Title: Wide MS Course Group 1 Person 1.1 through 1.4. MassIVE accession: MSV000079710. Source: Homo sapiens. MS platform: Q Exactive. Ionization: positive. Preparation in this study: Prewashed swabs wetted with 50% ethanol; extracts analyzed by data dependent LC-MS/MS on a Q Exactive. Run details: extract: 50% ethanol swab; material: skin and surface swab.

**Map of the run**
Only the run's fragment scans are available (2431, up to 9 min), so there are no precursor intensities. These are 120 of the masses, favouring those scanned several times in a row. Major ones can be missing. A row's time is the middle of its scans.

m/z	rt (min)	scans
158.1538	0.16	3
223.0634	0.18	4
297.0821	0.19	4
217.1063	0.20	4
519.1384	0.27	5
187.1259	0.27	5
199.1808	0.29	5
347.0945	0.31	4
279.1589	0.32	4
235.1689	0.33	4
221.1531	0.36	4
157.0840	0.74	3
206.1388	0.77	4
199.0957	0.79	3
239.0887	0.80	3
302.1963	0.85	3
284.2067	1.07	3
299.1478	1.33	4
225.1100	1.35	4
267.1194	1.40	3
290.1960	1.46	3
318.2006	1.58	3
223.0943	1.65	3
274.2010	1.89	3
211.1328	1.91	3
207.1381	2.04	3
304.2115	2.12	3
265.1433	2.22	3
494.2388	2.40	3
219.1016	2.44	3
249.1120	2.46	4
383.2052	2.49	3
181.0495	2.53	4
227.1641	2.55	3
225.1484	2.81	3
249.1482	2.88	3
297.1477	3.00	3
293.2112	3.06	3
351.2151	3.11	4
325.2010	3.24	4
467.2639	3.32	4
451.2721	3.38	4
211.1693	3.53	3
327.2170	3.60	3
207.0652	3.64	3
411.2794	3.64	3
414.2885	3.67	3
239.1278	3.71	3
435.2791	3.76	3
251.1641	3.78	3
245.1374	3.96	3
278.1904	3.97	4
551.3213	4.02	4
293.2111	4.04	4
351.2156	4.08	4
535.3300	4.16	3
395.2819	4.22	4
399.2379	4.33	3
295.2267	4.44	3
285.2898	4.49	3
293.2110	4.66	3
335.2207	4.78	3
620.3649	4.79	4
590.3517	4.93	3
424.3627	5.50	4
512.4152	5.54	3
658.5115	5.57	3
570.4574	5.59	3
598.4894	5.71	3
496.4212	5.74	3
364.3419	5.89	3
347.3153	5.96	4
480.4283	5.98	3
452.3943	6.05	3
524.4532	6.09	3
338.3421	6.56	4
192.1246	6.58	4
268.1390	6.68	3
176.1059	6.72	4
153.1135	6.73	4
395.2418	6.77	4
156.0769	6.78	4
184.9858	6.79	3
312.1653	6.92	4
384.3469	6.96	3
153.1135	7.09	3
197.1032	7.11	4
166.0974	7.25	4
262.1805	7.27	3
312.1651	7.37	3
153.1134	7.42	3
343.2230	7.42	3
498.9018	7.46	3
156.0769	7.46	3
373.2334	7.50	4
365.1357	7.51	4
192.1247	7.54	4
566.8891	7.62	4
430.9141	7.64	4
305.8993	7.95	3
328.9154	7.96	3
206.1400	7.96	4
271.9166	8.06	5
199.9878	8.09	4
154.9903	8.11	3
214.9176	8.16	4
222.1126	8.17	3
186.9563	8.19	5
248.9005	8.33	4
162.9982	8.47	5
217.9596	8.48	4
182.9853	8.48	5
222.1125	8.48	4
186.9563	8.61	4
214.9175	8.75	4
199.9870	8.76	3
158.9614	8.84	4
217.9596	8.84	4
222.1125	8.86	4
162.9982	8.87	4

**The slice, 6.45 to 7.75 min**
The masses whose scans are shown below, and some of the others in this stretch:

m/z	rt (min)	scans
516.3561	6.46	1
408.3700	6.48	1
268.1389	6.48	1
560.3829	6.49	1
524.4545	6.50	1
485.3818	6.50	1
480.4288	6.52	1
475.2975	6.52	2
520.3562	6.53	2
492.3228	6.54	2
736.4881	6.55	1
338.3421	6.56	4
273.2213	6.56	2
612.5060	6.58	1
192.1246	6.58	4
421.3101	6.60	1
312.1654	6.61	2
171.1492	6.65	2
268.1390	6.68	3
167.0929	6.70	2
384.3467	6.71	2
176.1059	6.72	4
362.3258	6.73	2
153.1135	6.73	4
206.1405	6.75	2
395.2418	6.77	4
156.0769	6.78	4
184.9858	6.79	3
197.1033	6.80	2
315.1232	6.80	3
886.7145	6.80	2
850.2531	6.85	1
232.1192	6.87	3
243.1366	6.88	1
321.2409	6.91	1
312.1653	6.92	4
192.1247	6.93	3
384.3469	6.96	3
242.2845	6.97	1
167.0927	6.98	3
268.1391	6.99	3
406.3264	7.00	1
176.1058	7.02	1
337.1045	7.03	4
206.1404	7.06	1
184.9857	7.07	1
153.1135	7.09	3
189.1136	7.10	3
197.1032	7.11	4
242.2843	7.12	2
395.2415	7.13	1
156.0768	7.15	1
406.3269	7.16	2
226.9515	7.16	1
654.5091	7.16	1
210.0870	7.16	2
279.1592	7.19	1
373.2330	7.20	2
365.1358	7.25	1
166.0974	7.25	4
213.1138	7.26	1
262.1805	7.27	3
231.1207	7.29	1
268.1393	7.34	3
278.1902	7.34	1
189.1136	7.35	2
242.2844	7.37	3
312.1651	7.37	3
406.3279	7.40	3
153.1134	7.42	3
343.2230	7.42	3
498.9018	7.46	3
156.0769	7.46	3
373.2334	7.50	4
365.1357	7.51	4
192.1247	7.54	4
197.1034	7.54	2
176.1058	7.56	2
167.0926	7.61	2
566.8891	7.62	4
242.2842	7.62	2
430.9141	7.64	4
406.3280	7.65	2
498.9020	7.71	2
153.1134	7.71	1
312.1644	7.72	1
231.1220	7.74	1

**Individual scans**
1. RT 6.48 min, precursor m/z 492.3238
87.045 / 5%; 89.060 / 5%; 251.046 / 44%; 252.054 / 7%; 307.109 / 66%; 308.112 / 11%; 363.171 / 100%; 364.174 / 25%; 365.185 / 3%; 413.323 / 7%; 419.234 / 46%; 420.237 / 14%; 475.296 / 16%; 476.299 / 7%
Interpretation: [M+NH4]+ of C28H43O4P; best candidate, uncertain: bis(2,4-ditert-butylphenyl) hydrogen phosphate, CC(C)(C)c1ccc(OP(=O)(O)Oc2ccc(C(C)(C)C)cc2C(C)(C)C)c(C(C)(C)C)c1. Class: Organic phosphoric acids and derivatives.
Peak assignments: 251.046 = C12H12O4P+; 307.109 = C16H20O4P+; 363.171 = C20H28O4P+; 419.234 = C24H36O4P+ (C4H11N lost); 475.296 = C28H44O4P+ (NH3 lost)
Structure candidates for C28H43O4P [M+NH4]+, most likely first: 0.63 bis(2,4-ditert-butylphenyl) hydrogen phosphate, CC(C)(C)c1ccc(OP(=O)(O)Oc2ccc(C(C)(C)C)cc2C(C)(C)C)c(C(C)(C)C)c1; 0.04 bis(2,6-ditert-butylphenyl) hydrogen phosphate, CC(C)(C)c1cccc(C(C)(C)C)c1OP(=O)(O)Oc1c(C(C)(C)C)cccc1C(C)(C)C; 0.03 bis(3,5-ditert-butylphenyl) hydrogen phosphate, CC(C)(C)c1cc(OP(=O)(O)Oc2cc(C(C)(C)C)cc(C(C)(C)C)c2)cc(C(C)(C)C)c1; 0.30 other

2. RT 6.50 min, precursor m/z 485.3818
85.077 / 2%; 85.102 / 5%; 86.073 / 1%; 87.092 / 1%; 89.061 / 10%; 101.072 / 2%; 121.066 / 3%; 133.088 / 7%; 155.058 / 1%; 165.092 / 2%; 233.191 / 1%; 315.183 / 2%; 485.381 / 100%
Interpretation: The ion is C26H54NaO6+. This ion alone may not settle the call.

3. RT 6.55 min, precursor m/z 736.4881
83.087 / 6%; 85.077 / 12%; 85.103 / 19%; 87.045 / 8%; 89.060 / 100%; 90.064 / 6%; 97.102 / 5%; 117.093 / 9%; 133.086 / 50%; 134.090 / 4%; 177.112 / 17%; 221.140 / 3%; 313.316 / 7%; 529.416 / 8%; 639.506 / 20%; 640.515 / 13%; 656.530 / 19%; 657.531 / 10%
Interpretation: Losses from the precursor: SO3 to 656.530. By mass alone: 133.086 C6H13O3+, 89.060 C4H9O2+. Formula: undetermined. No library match.

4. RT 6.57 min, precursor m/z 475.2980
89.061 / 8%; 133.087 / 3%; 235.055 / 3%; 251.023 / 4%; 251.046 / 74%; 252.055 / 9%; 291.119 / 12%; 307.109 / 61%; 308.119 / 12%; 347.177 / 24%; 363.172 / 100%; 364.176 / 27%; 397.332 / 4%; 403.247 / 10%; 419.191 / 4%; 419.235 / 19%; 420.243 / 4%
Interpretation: Elutes with scan 1, and together they fit one molecule, C28H43O4P, as [M+NH4]+ there and [M+H]+ here. So this ion is probably C28H44O4P+.
Peak assignments: 251.046 = C12H12O4P+; 307.109 = C16H20O4P+; 347.177 = C20H28O3P+; 363.172 = C20H28O4P+; 419.235 = C24H36O4P+ (C4H8 lost)

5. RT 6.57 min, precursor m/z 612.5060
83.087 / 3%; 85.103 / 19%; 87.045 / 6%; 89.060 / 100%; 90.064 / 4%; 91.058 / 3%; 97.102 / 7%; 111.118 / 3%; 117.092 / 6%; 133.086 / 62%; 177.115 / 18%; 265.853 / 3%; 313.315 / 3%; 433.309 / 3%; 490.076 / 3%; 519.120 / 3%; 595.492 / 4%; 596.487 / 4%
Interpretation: By mass alone: 133.086 C6H13O3+, 89.060 C4H9O2+. Formula: undetermined. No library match.

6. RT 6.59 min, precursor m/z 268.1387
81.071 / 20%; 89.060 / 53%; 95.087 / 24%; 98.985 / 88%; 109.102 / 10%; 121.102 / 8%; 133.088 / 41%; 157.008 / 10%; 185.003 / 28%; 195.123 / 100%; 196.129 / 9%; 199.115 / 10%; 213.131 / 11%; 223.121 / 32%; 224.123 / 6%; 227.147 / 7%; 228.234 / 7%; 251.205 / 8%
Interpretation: Tentative composition C10H22NO7+. The call may need more than this one scan.

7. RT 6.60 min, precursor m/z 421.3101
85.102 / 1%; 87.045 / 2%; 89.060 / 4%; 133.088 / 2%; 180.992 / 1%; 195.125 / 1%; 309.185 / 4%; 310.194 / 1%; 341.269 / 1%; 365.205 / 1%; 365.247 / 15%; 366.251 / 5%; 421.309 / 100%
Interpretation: Losses from the precursor: C4H8 to 365.247. By mass alone: 89.060 C4H9O2+. Formula: undetermined. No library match.

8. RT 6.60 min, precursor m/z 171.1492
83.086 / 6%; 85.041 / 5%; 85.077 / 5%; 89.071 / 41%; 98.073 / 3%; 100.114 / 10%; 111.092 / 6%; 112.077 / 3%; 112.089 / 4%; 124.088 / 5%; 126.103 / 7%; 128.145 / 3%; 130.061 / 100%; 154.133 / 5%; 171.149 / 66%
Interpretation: Tentative composition C9H19N2O+.

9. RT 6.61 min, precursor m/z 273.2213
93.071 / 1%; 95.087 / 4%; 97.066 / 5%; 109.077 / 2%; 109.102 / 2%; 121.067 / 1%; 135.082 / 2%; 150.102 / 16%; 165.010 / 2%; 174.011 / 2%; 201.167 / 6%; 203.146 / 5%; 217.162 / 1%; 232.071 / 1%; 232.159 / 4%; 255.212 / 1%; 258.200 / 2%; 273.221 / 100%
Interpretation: Likely formula C19H28O ([M+H]+, ion C19H29O+).

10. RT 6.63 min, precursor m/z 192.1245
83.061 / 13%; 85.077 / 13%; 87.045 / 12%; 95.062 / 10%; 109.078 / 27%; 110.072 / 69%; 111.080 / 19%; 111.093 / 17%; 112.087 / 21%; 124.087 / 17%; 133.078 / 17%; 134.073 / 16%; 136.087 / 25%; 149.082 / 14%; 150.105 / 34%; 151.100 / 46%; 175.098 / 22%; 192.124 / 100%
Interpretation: The ion is C9H14N5+. This scan alone may not settle the call.

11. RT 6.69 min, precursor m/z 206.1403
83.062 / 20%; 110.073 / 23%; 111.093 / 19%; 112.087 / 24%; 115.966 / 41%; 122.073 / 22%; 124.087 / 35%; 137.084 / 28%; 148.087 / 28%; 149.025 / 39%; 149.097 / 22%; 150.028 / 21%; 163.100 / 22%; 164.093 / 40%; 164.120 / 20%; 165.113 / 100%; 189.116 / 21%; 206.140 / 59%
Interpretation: Tentative composition C10H16N5+. The call may need more than this one scan.

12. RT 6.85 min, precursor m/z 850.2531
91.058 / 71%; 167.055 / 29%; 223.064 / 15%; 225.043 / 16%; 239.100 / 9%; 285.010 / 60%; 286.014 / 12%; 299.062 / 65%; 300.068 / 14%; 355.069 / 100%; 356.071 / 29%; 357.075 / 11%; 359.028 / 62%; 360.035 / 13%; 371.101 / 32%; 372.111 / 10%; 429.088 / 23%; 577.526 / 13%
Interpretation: Reads as siloxane background ion.

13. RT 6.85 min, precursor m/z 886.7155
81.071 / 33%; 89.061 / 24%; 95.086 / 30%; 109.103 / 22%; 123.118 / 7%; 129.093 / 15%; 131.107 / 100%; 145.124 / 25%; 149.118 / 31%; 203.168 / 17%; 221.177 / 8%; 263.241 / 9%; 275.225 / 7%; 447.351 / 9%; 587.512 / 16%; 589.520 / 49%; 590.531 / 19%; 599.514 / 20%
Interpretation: By mass alone: 149.118 C7H17O3+, 131.107 C7H15O2+, 95.086 C7H11+, 81.071 C6H9+. Formula: undetermined. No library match.

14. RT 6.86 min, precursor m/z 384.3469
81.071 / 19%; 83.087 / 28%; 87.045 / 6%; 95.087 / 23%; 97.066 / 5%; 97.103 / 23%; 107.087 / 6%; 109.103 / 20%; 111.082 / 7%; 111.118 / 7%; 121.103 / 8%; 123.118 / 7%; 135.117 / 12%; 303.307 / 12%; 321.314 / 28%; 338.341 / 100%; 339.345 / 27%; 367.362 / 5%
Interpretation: The ion is C23H46NO3+. This scan alone may not settle the call.

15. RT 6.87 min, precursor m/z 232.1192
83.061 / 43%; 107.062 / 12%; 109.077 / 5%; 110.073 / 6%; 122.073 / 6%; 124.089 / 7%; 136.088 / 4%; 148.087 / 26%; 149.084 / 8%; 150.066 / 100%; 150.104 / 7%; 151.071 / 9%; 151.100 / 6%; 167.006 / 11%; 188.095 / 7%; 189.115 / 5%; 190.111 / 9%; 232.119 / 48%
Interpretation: Tentative composition C11H14N5O+. The call may need more than this one scan.
Peak assignments: 83.061 = C4H7N2+; 148.087 = C8H10N3+ (C3H4N2O lost); 150.066 = C7H8N3O+ (C4H6N2 lost); 232.119 = C11H14N5O+ (precursor)

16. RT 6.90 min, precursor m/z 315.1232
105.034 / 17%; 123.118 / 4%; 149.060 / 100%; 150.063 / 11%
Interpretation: [M+H]+ of C18H18O5; probably Diethylene glycol dibenzoate, O=C(OCCOCCOC(=O)c1ccccc1)c1ccccc1 or a near isomer.
Peak assignments: 105.034 = C7H5O+; 149.060 = C9H9O2+
Structure candidates for C18H18O5 [M+H]+, most likely first: 0.42 Diethylene glycol dibenzoate, O=C(OCCOCCOC(=O)c1ccccc1)c1ccccc1; 0.58 other

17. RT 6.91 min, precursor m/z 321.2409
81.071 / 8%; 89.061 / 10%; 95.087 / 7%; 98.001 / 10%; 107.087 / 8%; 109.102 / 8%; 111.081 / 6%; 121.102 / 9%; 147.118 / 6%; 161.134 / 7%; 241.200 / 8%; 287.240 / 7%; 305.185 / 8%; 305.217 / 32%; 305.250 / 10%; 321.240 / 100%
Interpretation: Tentative composition C18H34NaO3+. The call may need more than this one scan.

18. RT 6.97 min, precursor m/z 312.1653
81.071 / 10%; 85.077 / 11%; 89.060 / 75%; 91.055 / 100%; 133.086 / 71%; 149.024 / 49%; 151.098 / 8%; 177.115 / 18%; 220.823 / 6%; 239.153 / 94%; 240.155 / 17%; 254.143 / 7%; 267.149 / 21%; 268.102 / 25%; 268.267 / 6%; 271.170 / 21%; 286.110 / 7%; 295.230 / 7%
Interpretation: By mass alone: 151.098 C7H11N4+, 133.086 C6H13O3+, 91.055 C7H7+, 89.060 C4H9O2+. Formula: undetermined. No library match.

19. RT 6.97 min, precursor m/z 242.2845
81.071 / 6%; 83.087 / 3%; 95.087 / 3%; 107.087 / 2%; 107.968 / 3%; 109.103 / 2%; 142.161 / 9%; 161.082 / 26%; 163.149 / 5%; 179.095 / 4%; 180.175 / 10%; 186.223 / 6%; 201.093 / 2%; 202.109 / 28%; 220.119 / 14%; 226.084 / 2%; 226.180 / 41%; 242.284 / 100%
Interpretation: Tentative composition C16H36N+. Some main peaks are unassigned, so the spectrum may be mixed.

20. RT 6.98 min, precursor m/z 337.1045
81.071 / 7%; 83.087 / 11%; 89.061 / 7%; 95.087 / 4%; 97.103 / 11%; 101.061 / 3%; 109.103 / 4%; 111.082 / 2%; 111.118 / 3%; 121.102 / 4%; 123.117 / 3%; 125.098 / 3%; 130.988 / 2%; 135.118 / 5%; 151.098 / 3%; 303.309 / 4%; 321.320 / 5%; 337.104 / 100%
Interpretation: Tentative composition C18H18NaO5+.

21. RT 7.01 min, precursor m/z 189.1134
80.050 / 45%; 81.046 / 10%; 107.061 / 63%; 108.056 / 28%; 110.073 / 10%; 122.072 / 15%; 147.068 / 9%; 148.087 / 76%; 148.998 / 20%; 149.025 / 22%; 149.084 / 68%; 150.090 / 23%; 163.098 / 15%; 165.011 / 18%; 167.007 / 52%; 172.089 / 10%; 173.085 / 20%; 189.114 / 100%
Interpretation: Tentative composition C10H13N4+.
Peak assignments: 80.050 = C5H6N+; 107.061 = C6H7N2+ (C4H6N2 lost); 108.056 = C5H6N3+ (C5H7N lost); 122.072 = C6H8N3+ (C4H5N lost); 148.087 = C8H10N3+ (C2H3N lost); 163.098 = C8H11N4+ (C2H2 lost); 189.114 = C10H13N4+ (precursor)

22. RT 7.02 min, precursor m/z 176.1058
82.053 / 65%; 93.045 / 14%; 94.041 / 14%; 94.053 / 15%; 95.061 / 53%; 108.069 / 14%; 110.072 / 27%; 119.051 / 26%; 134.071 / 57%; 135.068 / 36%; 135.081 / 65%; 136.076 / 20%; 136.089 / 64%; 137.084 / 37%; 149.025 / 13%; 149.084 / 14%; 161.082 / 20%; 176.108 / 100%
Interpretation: By mass alone: 161.082 C8H9N4+, 136.076 C8H10NO+, 135.081 C9H11O+, 134.071 C7H8N3+, 110.072 C5H8N3+. Formula: undetermined. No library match.

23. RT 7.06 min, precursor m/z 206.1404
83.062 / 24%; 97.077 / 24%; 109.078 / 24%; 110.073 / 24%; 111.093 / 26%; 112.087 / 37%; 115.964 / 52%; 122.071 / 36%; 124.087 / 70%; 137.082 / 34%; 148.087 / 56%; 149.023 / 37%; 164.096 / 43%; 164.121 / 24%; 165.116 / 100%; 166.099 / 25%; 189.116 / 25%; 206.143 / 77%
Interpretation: By mass alone: 148.087 C8H10N3+, 137.082 C6H9N4+, 124.087 C6H10N3+, 122.071 C6H8N3+. Formula: undetermined. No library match.

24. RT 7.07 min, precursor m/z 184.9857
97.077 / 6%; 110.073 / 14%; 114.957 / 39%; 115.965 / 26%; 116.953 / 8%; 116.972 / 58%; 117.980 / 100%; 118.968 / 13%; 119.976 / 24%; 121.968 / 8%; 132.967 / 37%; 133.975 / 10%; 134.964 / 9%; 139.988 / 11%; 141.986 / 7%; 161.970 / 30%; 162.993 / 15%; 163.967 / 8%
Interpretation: Reads as inorganic or metal-containing ion.

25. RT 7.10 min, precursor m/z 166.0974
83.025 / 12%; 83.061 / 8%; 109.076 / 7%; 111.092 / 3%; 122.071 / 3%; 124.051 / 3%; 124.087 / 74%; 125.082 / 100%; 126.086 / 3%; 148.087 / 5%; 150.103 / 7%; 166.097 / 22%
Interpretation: Likely formula C8H11N3O ([M+H]+, ion C8H12N3O+).

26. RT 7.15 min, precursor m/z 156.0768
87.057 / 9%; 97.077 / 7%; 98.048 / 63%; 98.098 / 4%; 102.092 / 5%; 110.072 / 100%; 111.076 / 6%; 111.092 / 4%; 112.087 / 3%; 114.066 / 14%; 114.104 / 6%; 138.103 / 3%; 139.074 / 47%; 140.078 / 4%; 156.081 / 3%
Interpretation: Likely formula C6H9N3O2 ([M+H]+, ion C6H10N3O2+).
Peak assignments: 97.077 = C5H9N2+ (CHNO2 lost); 110.072 = C5H8N3+ (CH2O2 lost); 114.066 = C4H8N3O+ (C2H2O lost); 139.074 = C6H9N3O+•

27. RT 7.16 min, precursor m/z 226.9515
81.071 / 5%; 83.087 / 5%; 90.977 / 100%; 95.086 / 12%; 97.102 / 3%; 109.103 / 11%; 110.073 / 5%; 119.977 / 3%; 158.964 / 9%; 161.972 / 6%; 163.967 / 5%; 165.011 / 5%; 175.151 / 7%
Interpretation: Reads as salt cluster ion.

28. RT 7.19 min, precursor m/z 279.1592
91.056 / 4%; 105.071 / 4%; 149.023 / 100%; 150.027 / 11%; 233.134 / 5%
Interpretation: Tentatively Dibutyl phthalate, CCCCOC(=O)c1ccccc1C(=O)OCCCC or a related isomer (C16H22O4, [M+H]+).
Peak assignments: 149.023 = C8H5O3+

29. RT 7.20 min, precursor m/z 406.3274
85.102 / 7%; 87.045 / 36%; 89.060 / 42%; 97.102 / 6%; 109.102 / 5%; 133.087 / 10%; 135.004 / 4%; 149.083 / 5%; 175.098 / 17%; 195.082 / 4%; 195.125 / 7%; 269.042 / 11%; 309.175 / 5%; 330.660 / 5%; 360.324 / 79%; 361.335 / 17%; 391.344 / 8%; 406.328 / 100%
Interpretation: Tentative composition C23H45NNaO3+. This scan alone may not settle the call.
Peak assignments: 97.102 = C7H13+; 360.324 = C22H43NNaO+ (CH2O2 lost); 406.328 = C23H45NNaO3+ (precursor)
Structure candidates for C23H45NO3 [M+Na]+, most likely first: 0.18 Serinolamide A, CCCCCCCCCCCCCC=CCCC(=O)N(C)C(CO)COC; 0.82 other

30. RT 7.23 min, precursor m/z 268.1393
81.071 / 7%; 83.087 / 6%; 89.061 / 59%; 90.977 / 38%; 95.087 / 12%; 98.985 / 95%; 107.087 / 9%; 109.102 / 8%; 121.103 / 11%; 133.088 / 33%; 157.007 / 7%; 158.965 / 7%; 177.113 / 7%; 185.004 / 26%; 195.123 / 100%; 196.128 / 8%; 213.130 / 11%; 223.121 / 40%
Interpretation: Tentative composition C10H22NO7+. The call may need more than this one scan. Some main peaks are unassigned, so the spectrum may be mixed.

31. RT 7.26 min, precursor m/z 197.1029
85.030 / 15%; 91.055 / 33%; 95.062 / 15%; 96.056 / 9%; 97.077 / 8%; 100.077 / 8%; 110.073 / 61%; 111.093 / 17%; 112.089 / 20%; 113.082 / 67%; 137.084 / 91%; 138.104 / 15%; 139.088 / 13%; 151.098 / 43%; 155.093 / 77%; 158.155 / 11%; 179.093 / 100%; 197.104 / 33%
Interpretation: Likely formula C8H12N4O2 ([M+H]+, ion C8H13N4O2+).
Peak assignments: 96.056 = C4H6N3+; 113.082 = C4H9N4+ (C4H4O2 lost); 151.098 = C7H11N4+ (CH2O2 lost); 155.093 = C6H11N4O+ (C2H2O lost); 179.093 = C8H11N4O+ (H2O lost); 197.104 = C8H13N4O2+ (precursor)

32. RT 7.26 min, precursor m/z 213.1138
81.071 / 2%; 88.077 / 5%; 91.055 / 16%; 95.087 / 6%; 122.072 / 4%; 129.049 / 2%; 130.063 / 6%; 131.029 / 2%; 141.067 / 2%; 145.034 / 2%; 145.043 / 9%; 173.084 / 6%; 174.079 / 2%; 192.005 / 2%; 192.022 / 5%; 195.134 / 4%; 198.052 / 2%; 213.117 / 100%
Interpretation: Losses from the precursor: C5H8O4 to 81.071. By mass alone: 91.055 C7H7+. Formula: undetermined. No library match.

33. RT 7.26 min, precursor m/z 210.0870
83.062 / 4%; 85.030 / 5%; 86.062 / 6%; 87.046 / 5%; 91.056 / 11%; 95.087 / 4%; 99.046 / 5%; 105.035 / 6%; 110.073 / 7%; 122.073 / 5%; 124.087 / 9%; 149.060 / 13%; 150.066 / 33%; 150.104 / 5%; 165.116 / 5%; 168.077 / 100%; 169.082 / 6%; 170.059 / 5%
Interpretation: Tentative composition C9H12N3O3+.
Peak assignments: 124.087 = C6H10N3+ (C3H2O3 lost); 150.066 = C7H8N3O+ (C2H4O2 lost); 168.077 = C7H10N3O2+ (C2H2O lost)

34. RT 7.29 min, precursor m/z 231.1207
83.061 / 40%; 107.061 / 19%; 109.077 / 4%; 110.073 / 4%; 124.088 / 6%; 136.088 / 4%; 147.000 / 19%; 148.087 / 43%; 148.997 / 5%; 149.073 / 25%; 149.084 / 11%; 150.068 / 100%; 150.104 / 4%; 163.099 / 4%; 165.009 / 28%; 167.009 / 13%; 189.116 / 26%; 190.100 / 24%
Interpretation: By mass alone: 148.087 C8H10N3+, 107.061 C6H7N2+, 83.061 C4H7N2+. Formula: undetermined. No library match.

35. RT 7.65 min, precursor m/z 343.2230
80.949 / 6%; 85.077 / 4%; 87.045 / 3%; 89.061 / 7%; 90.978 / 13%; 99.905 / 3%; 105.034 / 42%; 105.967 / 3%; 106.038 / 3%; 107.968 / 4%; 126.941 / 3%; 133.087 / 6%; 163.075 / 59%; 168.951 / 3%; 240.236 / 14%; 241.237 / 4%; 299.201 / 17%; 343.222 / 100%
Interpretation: Tentative formulas, best first: C17H31N2O5+ 0.11. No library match.

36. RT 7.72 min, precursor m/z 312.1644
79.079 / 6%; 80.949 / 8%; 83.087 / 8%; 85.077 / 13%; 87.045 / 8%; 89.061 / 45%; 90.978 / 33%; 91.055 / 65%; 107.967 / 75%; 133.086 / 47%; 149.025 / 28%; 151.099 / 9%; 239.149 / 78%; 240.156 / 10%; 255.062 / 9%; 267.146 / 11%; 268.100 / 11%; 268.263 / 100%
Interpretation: By mass alone: 133.086 C6H13O3+, 91.055 C7H7+. Formula: undetermined. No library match.

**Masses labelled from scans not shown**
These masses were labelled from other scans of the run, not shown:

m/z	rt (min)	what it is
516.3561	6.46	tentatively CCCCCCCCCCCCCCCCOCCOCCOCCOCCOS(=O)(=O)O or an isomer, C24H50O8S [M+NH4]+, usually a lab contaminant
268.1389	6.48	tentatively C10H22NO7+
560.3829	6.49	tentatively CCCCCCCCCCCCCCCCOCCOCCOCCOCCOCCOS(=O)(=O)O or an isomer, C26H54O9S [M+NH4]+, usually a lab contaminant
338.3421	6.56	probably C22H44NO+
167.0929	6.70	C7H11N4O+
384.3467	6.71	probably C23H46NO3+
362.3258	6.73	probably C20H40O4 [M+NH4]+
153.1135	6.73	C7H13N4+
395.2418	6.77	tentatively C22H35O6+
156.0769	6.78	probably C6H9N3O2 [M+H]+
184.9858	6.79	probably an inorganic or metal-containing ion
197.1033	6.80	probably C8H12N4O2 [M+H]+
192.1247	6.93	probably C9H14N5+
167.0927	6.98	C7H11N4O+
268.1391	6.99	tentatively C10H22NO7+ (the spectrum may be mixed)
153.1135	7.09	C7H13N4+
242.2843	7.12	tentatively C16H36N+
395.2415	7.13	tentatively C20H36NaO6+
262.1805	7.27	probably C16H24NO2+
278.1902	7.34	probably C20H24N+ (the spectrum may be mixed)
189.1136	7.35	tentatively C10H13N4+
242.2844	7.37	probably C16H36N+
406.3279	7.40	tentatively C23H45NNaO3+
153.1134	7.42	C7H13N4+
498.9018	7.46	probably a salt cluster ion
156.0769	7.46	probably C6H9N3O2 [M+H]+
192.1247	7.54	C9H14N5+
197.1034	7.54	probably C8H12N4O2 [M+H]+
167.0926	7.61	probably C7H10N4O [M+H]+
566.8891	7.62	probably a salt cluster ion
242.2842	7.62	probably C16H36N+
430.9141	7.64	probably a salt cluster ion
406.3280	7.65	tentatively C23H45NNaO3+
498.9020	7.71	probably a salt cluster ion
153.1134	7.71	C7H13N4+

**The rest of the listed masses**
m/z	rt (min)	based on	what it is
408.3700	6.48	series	probably an ethoxylated polymer, in a series 44.026 Da apart in neutral mass
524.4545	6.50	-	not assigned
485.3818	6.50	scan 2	probably C26H54NaO6+
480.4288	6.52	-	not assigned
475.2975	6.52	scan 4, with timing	probably [M+H]+ of the molecule that gives 492.3228 (C28H43O4P), usually a lab contaminant
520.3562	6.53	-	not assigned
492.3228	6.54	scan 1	tentatively bis(2,4-ditert-butylphenyl) hydrogen phosphate, C28H43O4P [M+NH4]+, usually a lab contaminant
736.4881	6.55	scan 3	not assigned
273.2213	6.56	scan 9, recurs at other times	probably C19H28O [M+H]+ (perhaps background, or a peak's tail)
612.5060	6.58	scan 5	not assigned
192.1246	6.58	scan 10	probably C9H14N5+
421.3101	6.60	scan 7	not assigned
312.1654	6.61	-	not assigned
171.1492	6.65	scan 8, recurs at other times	tentatively C9H19N2O+ (perhaps background, or a peak's tail)
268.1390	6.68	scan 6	tentatively C10H22NO7+
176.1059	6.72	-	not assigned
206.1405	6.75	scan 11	tentatively C10H16N5+
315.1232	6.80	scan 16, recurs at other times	likely Diethylene glycol dibenzoate or an isomer, C18H18O5 [M+H]+, usually a lab contaminant (perhaps background, or a peak's tail)
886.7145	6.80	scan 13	not assigned
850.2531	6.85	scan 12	probably a siloxane background ion
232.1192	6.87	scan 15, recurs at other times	tentatively C11H14N5O+ (perhaps background, or a peak's tail)
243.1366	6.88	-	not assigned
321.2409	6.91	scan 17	tentatively C18H34NaO3+
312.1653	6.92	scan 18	not assigned
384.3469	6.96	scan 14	probably C23H46NO3+
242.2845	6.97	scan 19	tentatively C16H36N+ (the spectrum may be mixed)
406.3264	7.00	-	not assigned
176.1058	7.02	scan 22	not assigned
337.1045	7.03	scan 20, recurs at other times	tentatively C18H18NaO5+ (perhaps background, or a peak's tail)
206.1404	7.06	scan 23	not assigned
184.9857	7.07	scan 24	probably an inorganic or metal-containing ion
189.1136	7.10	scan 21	tentatively C10H13N4+
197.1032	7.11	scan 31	probably C8H12N4O2 [M+H]+
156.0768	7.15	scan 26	probably C6H9N3O2 [M+H]+
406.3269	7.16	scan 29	tentatively C23H45NNaO3+
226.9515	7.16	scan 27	probably a salt cluster ion
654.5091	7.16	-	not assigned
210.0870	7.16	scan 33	tentatively C9H12N3O3+
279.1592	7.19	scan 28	tentatively Dibutyl phthalate or an isomer, C16H22O4 [M+H]+, usually a lab contaminant
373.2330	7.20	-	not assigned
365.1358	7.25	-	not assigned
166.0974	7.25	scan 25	probably C8H11N3O [M+H]+
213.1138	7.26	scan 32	not assigned
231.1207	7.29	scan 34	not assigned
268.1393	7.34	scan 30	tentatively C10H22NO7+ (the spectrum may be mixed)
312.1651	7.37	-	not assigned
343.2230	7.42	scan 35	not assigned
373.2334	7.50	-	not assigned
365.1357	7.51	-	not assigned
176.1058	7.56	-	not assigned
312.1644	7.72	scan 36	not assigned
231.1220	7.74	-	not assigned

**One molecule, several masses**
- At 6.54 min, 2 masses probably come from one molecule, tentatively bis(2,4-ditert-butylphenyl) hydrogen phosphate (C28H43O4P), usually a lab contaminant: 492.3228 [M+NH4]+ and 475.2975 [M+H]+.